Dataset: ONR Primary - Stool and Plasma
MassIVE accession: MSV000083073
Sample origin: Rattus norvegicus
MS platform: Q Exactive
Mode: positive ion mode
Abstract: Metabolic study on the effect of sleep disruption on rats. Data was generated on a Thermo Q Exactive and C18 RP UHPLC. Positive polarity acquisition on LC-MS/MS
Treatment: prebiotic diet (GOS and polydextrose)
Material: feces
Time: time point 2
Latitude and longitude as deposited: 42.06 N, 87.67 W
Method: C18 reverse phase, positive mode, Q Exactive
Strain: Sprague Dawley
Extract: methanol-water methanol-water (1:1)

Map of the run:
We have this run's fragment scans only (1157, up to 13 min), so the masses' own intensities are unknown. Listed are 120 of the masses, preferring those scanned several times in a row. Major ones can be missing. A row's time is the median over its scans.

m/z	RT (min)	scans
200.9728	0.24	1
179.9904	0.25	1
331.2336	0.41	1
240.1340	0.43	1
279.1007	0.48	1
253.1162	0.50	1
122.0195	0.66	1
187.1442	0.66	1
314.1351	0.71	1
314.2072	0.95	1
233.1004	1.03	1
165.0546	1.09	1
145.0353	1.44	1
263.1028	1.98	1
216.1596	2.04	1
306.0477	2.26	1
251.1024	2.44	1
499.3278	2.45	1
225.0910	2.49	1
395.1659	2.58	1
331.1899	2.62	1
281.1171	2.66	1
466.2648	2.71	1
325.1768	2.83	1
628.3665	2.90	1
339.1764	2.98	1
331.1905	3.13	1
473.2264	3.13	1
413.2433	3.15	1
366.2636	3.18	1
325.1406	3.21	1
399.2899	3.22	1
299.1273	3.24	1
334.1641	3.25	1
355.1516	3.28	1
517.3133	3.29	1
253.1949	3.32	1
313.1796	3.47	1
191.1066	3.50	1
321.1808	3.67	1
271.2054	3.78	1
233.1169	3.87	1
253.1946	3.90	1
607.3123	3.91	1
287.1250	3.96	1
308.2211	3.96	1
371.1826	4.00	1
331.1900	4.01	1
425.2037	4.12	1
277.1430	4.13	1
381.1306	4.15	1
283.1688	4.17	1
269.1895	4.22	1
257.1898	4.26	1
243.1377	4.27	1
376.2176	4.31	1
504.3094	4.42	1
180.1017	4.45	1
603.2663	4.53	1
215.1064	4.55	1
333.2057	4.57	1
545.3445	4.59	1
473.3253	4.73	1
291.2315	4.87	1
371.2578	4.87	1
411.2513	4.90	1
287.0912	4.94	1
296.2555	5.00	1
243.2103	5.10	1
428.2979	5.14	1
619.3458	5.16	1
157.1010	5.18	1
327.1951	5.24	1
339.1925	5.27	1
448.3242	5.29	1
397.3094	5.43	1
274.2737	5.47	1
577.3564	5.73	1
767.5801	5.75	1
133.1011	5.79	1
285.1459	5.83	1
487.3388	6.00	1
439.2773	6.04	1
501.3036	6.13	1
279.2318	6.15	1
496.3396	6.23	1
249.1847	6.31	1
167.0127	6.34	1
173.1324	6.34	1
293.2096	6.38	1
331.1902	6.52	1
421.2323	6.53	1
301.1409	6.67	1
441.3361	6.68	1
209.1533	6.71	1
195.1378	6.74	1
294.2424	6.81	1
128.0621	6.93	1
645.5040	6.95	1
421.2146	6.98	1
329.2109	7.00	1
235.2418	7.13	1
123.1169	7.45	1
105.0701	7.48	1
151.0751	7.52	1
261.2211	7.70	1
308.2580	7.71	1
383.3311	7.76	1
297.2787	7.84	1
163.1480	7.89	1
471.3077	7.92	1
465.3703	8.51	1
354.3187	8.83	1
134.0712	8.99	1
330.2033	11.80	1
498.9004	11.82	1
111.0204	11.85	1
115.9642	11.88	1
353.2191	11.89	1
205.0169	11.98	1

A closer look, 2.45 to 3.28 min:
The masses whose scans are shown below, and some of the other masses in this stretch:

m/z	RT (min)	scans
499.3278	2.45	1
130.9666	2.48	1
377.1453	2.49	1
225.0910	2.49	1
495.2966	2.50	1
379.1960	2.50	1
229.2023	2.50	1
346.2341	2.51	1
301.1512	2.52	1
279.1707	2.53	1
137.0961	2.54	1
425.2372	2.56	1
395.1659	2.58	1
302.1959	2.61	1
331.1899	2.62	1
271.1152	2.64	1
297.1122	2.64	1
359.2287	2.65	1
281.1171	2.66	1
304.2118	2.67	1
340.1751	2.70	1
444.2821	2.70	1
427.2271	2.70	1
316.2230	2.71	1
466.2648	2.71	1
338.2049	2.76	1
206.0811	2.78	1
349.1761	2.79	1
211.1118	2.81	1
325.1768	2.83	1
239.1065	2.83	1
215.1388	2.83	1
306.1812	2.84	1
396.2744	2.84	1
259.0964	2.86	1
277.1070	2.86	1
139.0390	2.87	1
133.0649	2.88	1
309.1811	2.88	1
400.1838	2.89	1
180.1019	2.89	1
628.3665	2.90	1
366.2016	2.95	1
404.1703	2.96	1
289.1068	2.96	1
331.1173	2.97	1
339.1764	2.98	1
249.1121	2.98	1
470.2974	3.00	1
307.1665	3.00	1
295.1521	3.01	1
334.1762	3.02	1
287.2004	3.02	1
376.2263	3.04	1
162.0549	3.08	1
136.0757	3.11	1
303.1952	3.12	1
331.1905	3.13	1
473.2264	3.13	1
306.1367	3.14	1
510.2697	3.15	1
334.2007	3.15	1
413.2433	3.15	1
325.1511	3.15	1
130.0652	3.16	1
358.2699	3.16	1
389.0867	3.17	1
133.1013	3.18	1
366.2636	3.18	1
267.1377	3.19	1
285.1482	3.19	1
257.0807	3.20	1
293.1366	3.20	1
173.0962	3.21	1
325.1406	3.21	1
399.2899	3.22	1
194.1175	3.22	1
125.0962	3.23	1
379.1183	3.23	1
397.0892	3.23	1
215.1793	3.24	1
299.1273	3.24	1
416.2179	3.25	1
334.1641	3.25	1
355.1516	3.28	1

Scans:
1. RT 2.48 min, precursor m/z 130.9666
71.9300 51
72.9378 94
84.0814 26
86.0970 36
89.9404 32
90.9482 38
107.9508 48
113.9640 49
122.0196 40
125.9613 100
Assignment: Reads as inorganic or metal-containing ion.

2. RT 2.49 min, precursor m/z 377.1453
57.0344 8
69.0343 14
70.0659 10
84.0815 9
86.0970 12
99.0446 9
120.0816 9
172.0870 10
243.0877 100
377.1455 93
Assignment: Likely Riboflavin, Cc1cc2nc3c(=O)[nH]c(=O)nc-3n(CC(O)C(O)C(O)CO)c2cc1C (C17H20N4O6, [M+H]+). Likely class: Pteridines and derivatives.
Candidates for C17H20N4O6 [M+H]+, with the chance of each:
Riboflavin, Cc1cc2nc3c(=O)[nH]c(=O)nc-3n(CC(O)C(O)C(O)CO)c2cc1C: 86%
none of these: 14%
Peak assignments:
377.1455 C17H21N4O6+ (precursor)
243.0877 C12H11N4O2+
172.0870 C10H10N3+
120.0816 C8H10N+
99.0446 C5H7O2+
86.0970 C5H12N+
84.0815 C5H10N+
70.0659 C4H8N+
69.0343 C4H5O+
57.0344 C3H5O+

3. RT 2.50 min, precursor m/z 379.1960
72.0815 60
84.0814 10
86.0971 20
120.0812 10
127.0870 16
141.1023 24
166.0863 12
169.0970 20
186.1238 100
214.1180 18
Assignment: [M+H]+ of C18H26N4O5; a weak lead is Asn-Val-Phe, CC(C)C(NC(=O)C(N)CC(N)=O)C(=O)NC(Cc1ccccc1)C(=O)O or something close to it. Likely class: Polypeptides.
Peak assignments:
214.1180 C9H16N3O3+
186.1238 C8H16N3O2+
169.0970 C8H13N2O2+
166.0863 C9H12NO2+
141.1023 C7H13N2O+
127.0870 C6H11N2O+
120.0812 C8H10N+
86.0971 C5H12N+
84.0814 C5H10N+
72.0815 C4H10N+

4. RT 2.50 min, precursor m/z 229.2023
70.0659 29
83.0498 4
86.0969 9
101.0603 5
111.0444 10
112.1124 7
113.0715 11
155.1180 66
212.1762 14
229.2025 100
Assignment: Likely formula C11H24N4O ([M+H]+, ion C11H25N4O+). A better scan would help confirm this.
Candidates for C11H24N4O [M+H]+, with the chance of each:
NCCCNCCCCN1CCCNC1=O (in silico): 14%
N-(3-aminopropyl)-N'-(3-isocyanatopropyl)butane-1,4-diamine, NCCCNCCCCNCCCN=C=O: 3%
none of these: 83%
Peak assignments:
229.2025 C11H25N4O+ (precursor)
212.1762 C11H22N3O+ (loss of NH3)
155.1180 C8H15N2O+ (loss of C3H10N2)
113.0715 C5H9N2O+
112.1124 C7H14N+
86.0969 C5H12N+
83.0498 C5H7O+
70.0659 C4H8N+

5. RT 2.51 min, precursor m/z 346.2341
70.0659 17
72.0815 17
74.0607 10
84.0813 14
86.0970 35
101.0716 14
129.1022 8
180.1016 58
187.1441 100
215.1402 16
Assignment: Likely formula C16H31N3O5 ([M+H]+, ion C16H32N3O5+). Likely class: Polypeptides.
Candidates for C16H31N3O5 [M+H]+, with the chance of each:
Thr-Ile-Ile, CCC(C)C(NC(=O)C(NC(=O)C(N)C(C)O)C(C)CC)C(=O)O: 18%
Thr-Leu-Ile, CCC(C)C(NC(=O)C(CC(C)C)NC(=O)C(N)C(C)O)C(=O)O: 5%
Thr-Ile-Leu, CCC(C)C(NC(=O)C(N)C(C)O)C(=O)NC(CC(C)C)C(=O)O: 4%
none of these: 73%
Peak assignments:
215.1402 C10H19N2O3+
187.1441 C9H19N2O2+
180.1016 C10H14NO2+
129.1022 C6H13N2O+
101.0716 C4H9N2O+
86.0970 C5H12N+
84.0813 C5H10N+
74.0607 C3H8NO+
72.0815 C4H10N+
70.0659 C4H8N+

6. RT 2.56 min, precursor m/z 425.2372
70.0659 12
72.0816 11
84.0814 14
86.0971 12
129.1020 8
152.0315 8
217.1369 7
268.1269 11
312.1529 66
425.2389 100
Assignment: Likely formula C18H34N4O6 ([M+Na]+, ion C18H34N4NaO6+). This ion alone may not settle the call.
Peak assignments:
425.2389 C18H34N4NaO6+ (precursor)
312.1529 C12H23N3NaO5+
268.1269 C10H19N3NaO4+
152.0315 C5H7NNaO3+
129.1020 C6H13N2O+
86.0971 C5H12N+
84.0814 C5H10N+
72.0816 C4H10N+
70.0659 C4H8N+

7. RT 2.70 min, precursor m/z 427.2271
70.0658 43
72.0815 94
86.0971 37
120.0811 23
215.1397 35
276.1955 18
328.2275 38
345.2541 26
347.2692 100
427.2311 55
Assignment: By mass alone: 120.0811 C8H10N+. Possible markers: 120.0811 (phenylalanine immonium).

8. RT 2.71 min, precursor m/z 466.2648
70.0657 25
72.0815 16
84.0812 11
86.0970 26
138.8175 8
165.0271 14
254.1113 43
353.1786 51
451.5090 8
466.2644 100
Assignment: By mass alone: 86.0970 C5H12N+, 84.0812 C5H10N+. Possible markers: 86.0970 (leucine or isoleucine immonium), 84.0812 (lysine or pipecolate immonium).

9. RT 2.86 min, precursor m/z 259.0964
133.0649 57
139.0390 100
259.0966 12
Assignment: Composition C15H15O4+; not identified further.
Peak assignments:
259.0966 C15H15O4+ (precursor)
139.0390 C7H7O3+
133.0649 C9H9O+

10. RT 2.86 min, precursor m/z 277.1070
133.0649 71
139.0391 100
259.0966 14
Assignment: [M+H]+ of C15H16O5; best candidate, uncertain: Oc1cccc(CC(O)Cc2c(O)cc(O)cc2O)c1. Likely class: Linear 1,3-diarylpropanoids.
Candidates for C15H16O5 [M+H]+, with the chance of each:
Oc1cccc(CC(O)Cc2c(O)cc(O)cc2O)c1: 68%
OC1=CCC(C2Oc3cc(O)cc(O)c3CC2O)C=C1: 8%
none of these: 24%
Peak assignments:
259.0966 C15H15O4+ (loss of H2O)
139.0391 C7H7O3+
133.0649 C9H9O+

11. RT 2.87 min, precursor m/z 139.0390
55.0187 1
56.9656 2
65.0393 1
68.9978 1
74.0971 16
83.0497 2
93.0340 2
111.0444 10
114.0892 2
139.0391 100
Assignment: Composition C7H7O3+; not identified further.

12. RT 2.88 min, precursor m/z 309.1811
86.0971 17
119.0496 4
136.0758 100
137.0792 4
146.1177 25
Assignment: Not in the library, but it fragments like H-Tyr-Leu-OH (CC(C)CC(NC(=O)C(N)Cc1ccc(O)cc1)C(=O)O) offset by +14.0157 = +CH2. Likely C16H24N2O4, observed as [M+H]+. Suggests one more CH2 (methylated form or homolog).
Peak assignments:
146.1177 C7H16NO2+
136.0758 C8H10NO+
119.0496 C8H7O+
86.0971 C5H12N+

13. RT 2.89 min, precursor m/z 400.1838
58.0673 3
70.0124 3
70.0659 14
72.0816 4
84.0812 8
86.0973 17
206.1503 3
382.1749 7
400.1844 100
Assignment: Precursor loses H2O to 382.1749. By mass alone: 84.0812 C5H10N+. Possible markers: 84.0812 (lysine or pipecolate immonium).

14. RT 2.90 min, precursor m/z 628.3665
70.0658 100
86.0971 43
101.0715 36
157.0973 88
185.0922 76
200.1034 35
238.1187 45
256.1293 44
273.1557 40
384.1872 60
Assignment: Likely formula C28H49N7O9 ([M+H]+, ion C28H50N7O9+). Likely class: Polypeptides.
Peak assignments:
273.1557 C11H21N4O4+
256.1293 C11H18N3O4+
238.1187 C11H16N3O3+
200.1034 C8H14N3O3+
185.0922 C8H13N2O3+
157.0973 C7H13N2O2+
101.0715 C4H9N2O+
86.0971 C5H12N+
70.0658 C4H8N+

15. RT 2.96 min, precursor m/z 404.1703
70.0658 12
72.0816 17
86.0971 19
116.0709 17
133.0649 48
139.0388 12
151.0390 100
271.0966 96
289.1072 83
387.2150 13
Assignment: Likely formula C21H25NO7 ([M+H]+, ion C21H26NO7+).
Peak assignments:
289.1072 C16H17O5+
271.0966 C16H15O4+
151.0390 C8H7O3+
139.0388 C7H7O3+
133.0649 C9H9O+
116.0709 C5H10NO2+
86.0971 C5H12N+
72.0816 C4H10N+
70.0658 C4H8N+

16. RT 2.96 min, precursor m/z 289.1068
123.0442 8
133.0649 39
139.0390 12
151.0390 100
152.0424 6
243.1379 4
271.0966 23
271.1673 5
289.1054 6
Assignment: Composition C16H17O5+; not identified further.
Peak assignments:
289.1054 C16H17O5+ (precursor)
271.0966 C16H15O4+ (loss of H2O)
151.0390 C8H7O3+
139.0390 C7H7O3+
133.0649 C9H9O+
123.0442 C7H7O2+

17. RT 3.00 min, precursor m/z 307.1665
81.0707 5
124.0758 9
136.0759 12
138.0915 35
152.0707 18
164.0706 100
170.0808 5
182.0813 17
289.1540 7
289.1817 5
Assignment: Composition C19H24NaO2+; not identified further. This ion alone may not settle the call. Much of the strong signal is not assigned to this ion.

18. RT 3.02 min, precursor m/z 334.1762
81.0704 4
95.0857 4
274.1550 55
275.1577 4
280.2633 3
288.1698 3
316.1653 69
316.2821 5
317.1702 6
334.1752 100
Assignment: Ion formula probably C17H24N3O4+.
Peak assignments:
334.1752 C17H24N3O4+ (precursor)
316.1653 C17H22N3O3+ (loss of H2O)
274.1550 C15H20N3O2+ (loss of C2H4O2)
95.0857 C7H11+
81.0704 C6H9+

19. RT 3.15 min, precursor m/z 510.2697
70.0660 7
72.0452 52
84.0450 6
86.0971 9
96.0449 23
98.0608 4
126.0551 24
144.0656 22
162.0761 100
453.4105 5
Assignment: By mass alone: 162.0761 C6H12NO4+, 144.0656 C6H10NO3+, 126.0551 C6H8NO2+, 96.0449 C5H6NO+.

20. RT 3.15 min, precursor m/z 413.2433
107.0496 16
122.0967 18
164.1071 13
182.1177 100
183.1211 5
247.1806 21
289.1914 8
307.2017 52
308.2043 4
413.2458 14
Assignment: Ion formula probably C24H33N2O4+.
Peak assignments:
413.2458 C24H33N2O4+ (precursor)
307.2017 C17H27N2O3+
289.1914 C17H25N2O2+
247.1806 C15H23N2O+
182.1177 C10H16NO2+
164.1071 C10H14NO+
122.0967 C8H12N+
107.0496 C7H7O+

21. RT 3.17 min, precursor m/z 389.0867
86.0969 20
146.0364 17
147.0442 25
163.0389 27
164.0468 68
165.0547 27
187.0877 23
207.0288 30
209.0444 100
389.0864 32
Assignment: By mass alone: 86.0969 C5H12N+. Possible markers: 86.0969 (leucine or isoleucine immonium).

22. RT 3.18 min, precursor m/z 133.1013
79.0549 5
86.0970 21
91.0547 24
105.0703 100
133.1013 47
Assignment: Precursor loses C2H4 to 105.0703, C3H6 to 91.0547. By mass alone: 105.0703 C8H9+, 91.0547 C7H7+. Possible markers: 91.0547 (benzyl or tropylium).

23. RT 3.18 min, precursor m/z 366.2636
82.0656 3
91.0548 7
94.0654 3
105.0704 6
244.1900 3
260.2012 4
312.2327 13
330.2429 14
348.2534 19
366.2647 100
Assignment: Likely formula C21H35NO4 ([M+H]+, ion C21H36NO4+).
Peak assignments:
366.2647 C21H36NO4+ (precursor)
348.2534 C21H34NO3+ (loss of H2O)
330.2429 C21H32NO2+ (loss of 2 H2O)
312.2327 C21H30NO+ (loss of 3 H2O)
260.2012 C17H26NO+
105.0704 C8H9+
94.0654 C6H8N+
91.0548 C7H7+
82.0656 C5H8N+

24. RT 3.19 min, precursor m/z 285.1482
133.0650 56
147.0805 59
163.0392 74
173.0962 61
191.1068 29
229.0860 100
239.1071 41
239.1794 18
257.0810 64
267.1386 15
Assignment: Likely formula C18H20O3 ([M+H]+, ion C18H21O3+).
Candidates for C18H20O3 [M+H]+, with the chance of each:
CC1c2cc(CCCO)ccc2OC1c1ccc(O)cc1: 11%
none of these: 89%
Peak assignments:
267.1386 C18H19O2+ (loss of H2O)
239.1071 C16H15O2+ (loss of C2H6O)
229.0860 C14H13O3+ (loss of C4H8)
191.1068 C12H15O2+ (loss of C6H6O)
173.0962 C12H13O+
163.0392 C9H7O3+
147.0805 C10H11O+
133.0650 C9H9O+

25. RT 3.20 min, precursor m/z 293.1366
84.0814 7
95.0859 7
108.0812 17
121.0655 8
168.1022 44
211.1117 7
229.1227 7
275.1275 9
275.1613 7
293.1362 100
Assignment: Precursor loses H2O to 275.1275. By mass alone: 168.1022 C9H14NO2+, 108.0812 C7H10N+, 95.0859 C7H11+.

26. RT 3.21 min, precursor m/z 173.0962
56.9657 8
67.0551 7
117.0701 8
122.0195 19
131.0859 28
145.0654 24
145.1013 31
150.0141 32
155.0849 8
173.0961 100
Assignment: Precursor loses H2O to 155.0849, CO to 145.1013, C2H4 to 145.0654, C2H2O to 131.0859. By mass alone: 145.1013 C11H13+, 131.0859 C10H11+, 117.0701 C9H9+.

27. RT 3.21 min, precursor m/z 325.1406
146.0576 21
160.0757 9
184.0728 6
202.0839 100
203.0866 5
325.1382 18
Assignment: By mass alone: 160.0757 C10H10NO+. Ranked ion formulas (unconfirmed): C13H26O7P+, score 0.50.

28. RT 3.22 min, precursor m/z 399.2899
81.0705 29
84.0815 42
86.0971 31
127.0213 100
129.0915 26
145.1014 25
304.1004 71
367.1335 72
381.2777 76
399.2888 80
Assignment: By mass alone: 145.1014 C11H13+, 129.0915 C7H13O2+, 81.0705 C6H9+.

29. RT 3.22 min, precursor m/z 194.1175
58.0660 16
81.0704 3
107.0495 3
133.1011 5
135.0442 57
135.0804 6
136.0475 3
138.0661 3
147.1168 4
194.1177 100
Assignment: [M]+ of C11H16NO2; best candidate, uncertain: (4-carboxyphenyl)methyl-trimethylazanium, C[N+](C)(C)Cc1ccc(C(=O)O)cc1.
Candidates for C11H16NO2 [M]+, with the chance of each:
(4-carboxyphenyl)methyl-trimethylazanium, C[N+](C)(C)Cc1ccc(C(=O)O)cc1: 53%
(3-carboxyphenyl)methyl-trimethylazanium, C[N+](C)(C)Cc1cccc(C(=O)O)c1: 6%
none of these: 41%
Peak assignments:
194.1177 C11H16NO2+ (precursor)
135.0804 C9H11O+ (loss of C2H5NO)
135.0442 C8H7O2+ (loss of C3H9N)
133.1011 C10H13+ (loss of CH3NO2)
107.0495 C7H7O+ (loss of C4H9NO)
81.0704 C6H9+
58.0660 C3H8N+

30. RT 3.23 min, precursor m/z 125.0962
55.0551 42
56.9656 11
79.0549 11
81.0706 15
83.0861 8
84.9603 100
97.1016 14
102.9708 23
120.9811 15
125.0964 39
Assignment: Likely formula C8H12O ([M+H]+, ion C8H13O+). Much of the strong signal is not assigned to this ion.

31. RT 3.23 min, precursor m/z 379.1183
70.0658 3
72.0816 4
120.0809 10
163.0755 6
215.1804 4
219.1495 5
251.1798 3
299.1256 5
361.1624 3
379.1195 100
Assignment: By mass alone: 120.0809 C8H10N+. Possible markers: 120.0809 (phenylalanine immonium).

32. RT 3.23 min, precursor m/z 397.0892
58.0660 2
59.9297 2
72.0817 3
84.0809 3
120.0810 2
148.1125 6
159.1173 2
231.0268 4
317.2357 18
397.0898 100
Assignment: By mass alone: 159.1173 C12H15+, 148.1125 C10H14N+, 120.0810 C8H10N+, 84.0809 C5H10N+.

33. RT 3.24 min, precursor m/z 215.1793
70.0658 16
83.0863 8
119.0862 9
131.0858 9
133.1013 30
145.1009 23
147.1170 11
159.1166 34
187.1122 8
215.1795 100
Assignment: Precursor loses C4H8 to 159.1166, C5H8 to 147.1170. By mass alone: 159.1166 C12H15+, 147.1170 C11H15+, 145.1009 C11H13+, 133.1013 C10H13+, 131.0858 C10H11+, 119.0862 C9H11+.

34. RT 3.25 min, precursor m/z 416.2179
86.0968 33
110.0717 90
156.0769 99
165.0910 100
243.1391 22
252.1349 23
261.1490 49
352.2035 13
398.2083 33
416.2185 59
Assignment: Likely formula C22H29N3O5 ([M+H]+, ion C22H30N3O5+). Likely class: Carboxylic acids and derivatives.
Candidates for C22H29N3O5 [M+H]+, with the chance of each:
Cc1c(C)c2c(c(C)c1O)CCC(C)(CCC(=O)NC(Cc1cnc[nH]1)C(=O)O)O2 (in silico): 21%
none of these: 79%
Peak assignments:
416.2185 C22H30N3O5+ (precursor)
398.2083 C22H28N3O4+ (loss of H2O)
352.2035 C21H26N3O2+ (loss of CH2O2 + H2O)
261.1490 C16H21O3+
252.1349 C12H18N3O3+
243.1391 C16H19O2+
165.0910 C10H13O2+
156.0769 C6H10N3O2+
110.0717 C5H8N3+
86.0968 C5H12N+

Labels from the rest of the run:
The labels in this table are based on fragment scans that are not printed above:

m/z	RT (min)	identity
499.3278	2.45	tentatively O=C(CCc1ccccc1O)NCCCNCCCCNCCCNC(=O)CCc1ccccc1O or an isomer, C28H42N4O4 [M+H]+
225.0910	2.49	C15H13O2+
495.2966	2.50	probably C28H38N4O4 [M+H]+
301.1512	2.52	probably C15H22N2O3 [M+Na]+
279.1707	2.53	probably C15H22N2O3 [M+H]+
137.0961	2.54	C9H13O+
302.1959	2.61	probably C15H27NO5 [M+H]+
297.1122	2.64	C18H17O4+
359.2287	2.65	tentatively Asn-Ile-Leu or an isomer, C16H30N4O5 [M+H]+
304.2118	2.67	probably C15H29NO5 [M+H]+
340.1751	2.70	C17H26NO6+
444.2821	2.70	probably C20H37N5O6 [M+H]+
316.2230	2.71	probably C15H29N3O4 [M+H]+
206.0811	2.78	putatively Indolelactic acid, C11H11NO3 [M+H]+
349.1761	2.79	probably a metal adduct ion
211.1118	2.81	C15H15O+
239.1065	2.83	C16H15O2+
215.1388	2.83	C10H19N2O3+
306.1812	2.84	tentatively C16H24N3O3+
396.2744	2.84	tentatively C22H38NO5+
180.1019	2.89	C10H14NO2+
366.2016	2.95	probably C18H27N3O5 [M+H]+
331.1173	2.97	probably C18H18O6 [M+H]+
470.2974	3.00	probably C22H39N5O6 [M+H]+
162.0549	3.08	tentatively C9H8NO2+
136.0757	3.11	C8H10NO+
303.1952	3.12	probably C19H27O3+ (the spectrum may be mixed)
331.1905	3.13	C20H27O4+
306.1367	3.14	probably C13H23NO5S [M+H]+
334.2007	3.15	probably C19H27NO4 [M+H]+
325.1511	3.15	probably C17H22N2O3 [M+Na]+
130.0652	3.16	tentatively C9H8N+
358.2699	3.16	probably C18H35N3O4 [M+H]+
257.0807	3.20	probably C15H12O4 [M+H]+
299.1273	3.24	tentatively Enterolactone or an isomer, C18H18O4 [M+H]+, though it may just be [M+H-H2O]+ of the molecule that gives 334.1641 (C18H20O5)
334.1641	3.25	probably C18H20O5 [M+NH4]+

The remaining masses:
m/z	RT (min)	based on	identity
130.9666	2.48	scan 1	probably an inorganic or metal-containing ion
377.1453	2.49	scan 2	likely Riboflavin, C17H20N4O6 [M+H]+
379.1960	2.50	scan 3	tentatively Asn-Val-Phe or an isomer, C18H26N4O5 [M+H]+
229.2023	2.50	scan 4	probably C11H24N4O [M+H]+
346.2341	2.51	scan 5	probably C16H31N3O5 [M+H]+
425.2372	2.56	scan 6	probably C18H34N4O6 [M+Na]+
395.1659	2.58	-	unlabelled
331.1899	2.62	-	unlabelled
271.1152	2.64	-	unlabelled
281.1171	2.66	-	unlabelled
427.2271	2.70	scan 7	unlabelled
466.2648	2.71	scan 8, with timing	probably [M+Na]+ of the molecule that gives 444.2821 (C20H37N5O6)
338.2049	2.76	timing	probably [M+Na]+ of the molecule that gives 316.2230 (C15H29N3O4)
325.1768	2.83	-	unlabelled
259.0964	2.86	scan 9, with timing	probably [M+H-H2O]+ of the molecule that gives 277.1070 (tentatively Oc1cccc(CC(O)Cc2c(O)cc(O)cc2O)c1)
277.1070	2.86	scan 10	tentatively Oc1cccc(CC(O)Cc2c(O)cc(O)cc2O)c1, C15H16O5 [M+H]+
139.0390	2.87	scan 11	probably C7H7O3+
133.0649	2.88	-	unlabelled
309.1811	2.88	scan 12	probably C16H24N2O4 [M+H]+
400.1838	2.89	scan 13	unlabelled
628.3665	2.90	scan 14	probably C28H49N7O9 [M+H]+
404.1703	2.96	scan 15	probably C21H25NO7 [M+H]+
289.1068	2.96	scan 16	C16H17O5+
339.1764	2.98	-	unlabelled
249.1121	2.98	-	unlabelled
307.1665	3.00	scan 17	probably C19H24NaO2+ (the spectrum may be mixed)
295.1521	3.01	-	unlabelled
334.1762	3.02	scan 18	tentatively C17H24N3O4+
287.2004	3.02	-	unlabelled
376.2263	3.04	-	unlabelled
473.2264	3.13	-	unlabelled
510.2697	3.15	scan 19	unlabelled
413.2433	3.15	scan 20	tentatively C24H33N2O4+
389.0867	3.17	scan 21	unlabelled
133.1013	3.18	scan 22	unlabelled
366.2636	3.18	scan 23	probably C21H35NO4 [M+H]+
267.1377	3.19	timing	probably [M+H-H2O]+ of the molecule that gives 285.1482 (C18H20O3)
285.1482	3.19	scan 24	probably C18H20O3 [M+H]+
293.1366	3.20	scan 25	unlabelled
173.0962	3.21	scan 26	unlabelled
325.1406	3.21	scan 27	unlabelled
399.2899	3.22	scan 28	unlabelled
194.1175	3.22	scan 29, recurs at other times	tentatively (4-carboxyphenyl)methyl-trimethylazanium, C11H16NO2 [M]+, usually a lab contaminant (perhaps background, or a peak's tail)
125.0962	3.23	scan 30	probably C8H12O [M+H]+ (the spectrum may be mixed)
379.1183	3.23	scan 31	unlabelled
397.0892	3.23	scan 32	unlabelled
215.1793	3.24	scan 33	unlabelled
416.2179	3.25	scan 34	probably C22H29N3O5 [M+H]+
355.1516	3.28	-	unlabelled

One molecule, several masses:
- At 2.70 min, 2 masses probably come from one molecule, C20H37N5O6: 444.2821 [M+H]+ and 466.2648 [M+Na]+.
- At 2.71 min, 2 masses probably come from one molecule, C15H29N3O4: 316.2230 [M+H]+ and 338.2049 [M+Na]+.
- At 2.86 min, 2 masses probably come from one molecule, tentatively Oc1cccc(CC(O)Cc2c(O)cc(O)cc2O)c1 (C15H16O5): 277.1070 [M+H]+ and 259.0964 [M+H-H2O]+.
- At 3.19 min, 2 masses probably come from one molecule, C18H20O3: 285.1482 [M+H]+ and 267.1377 [M+H-H2O]+.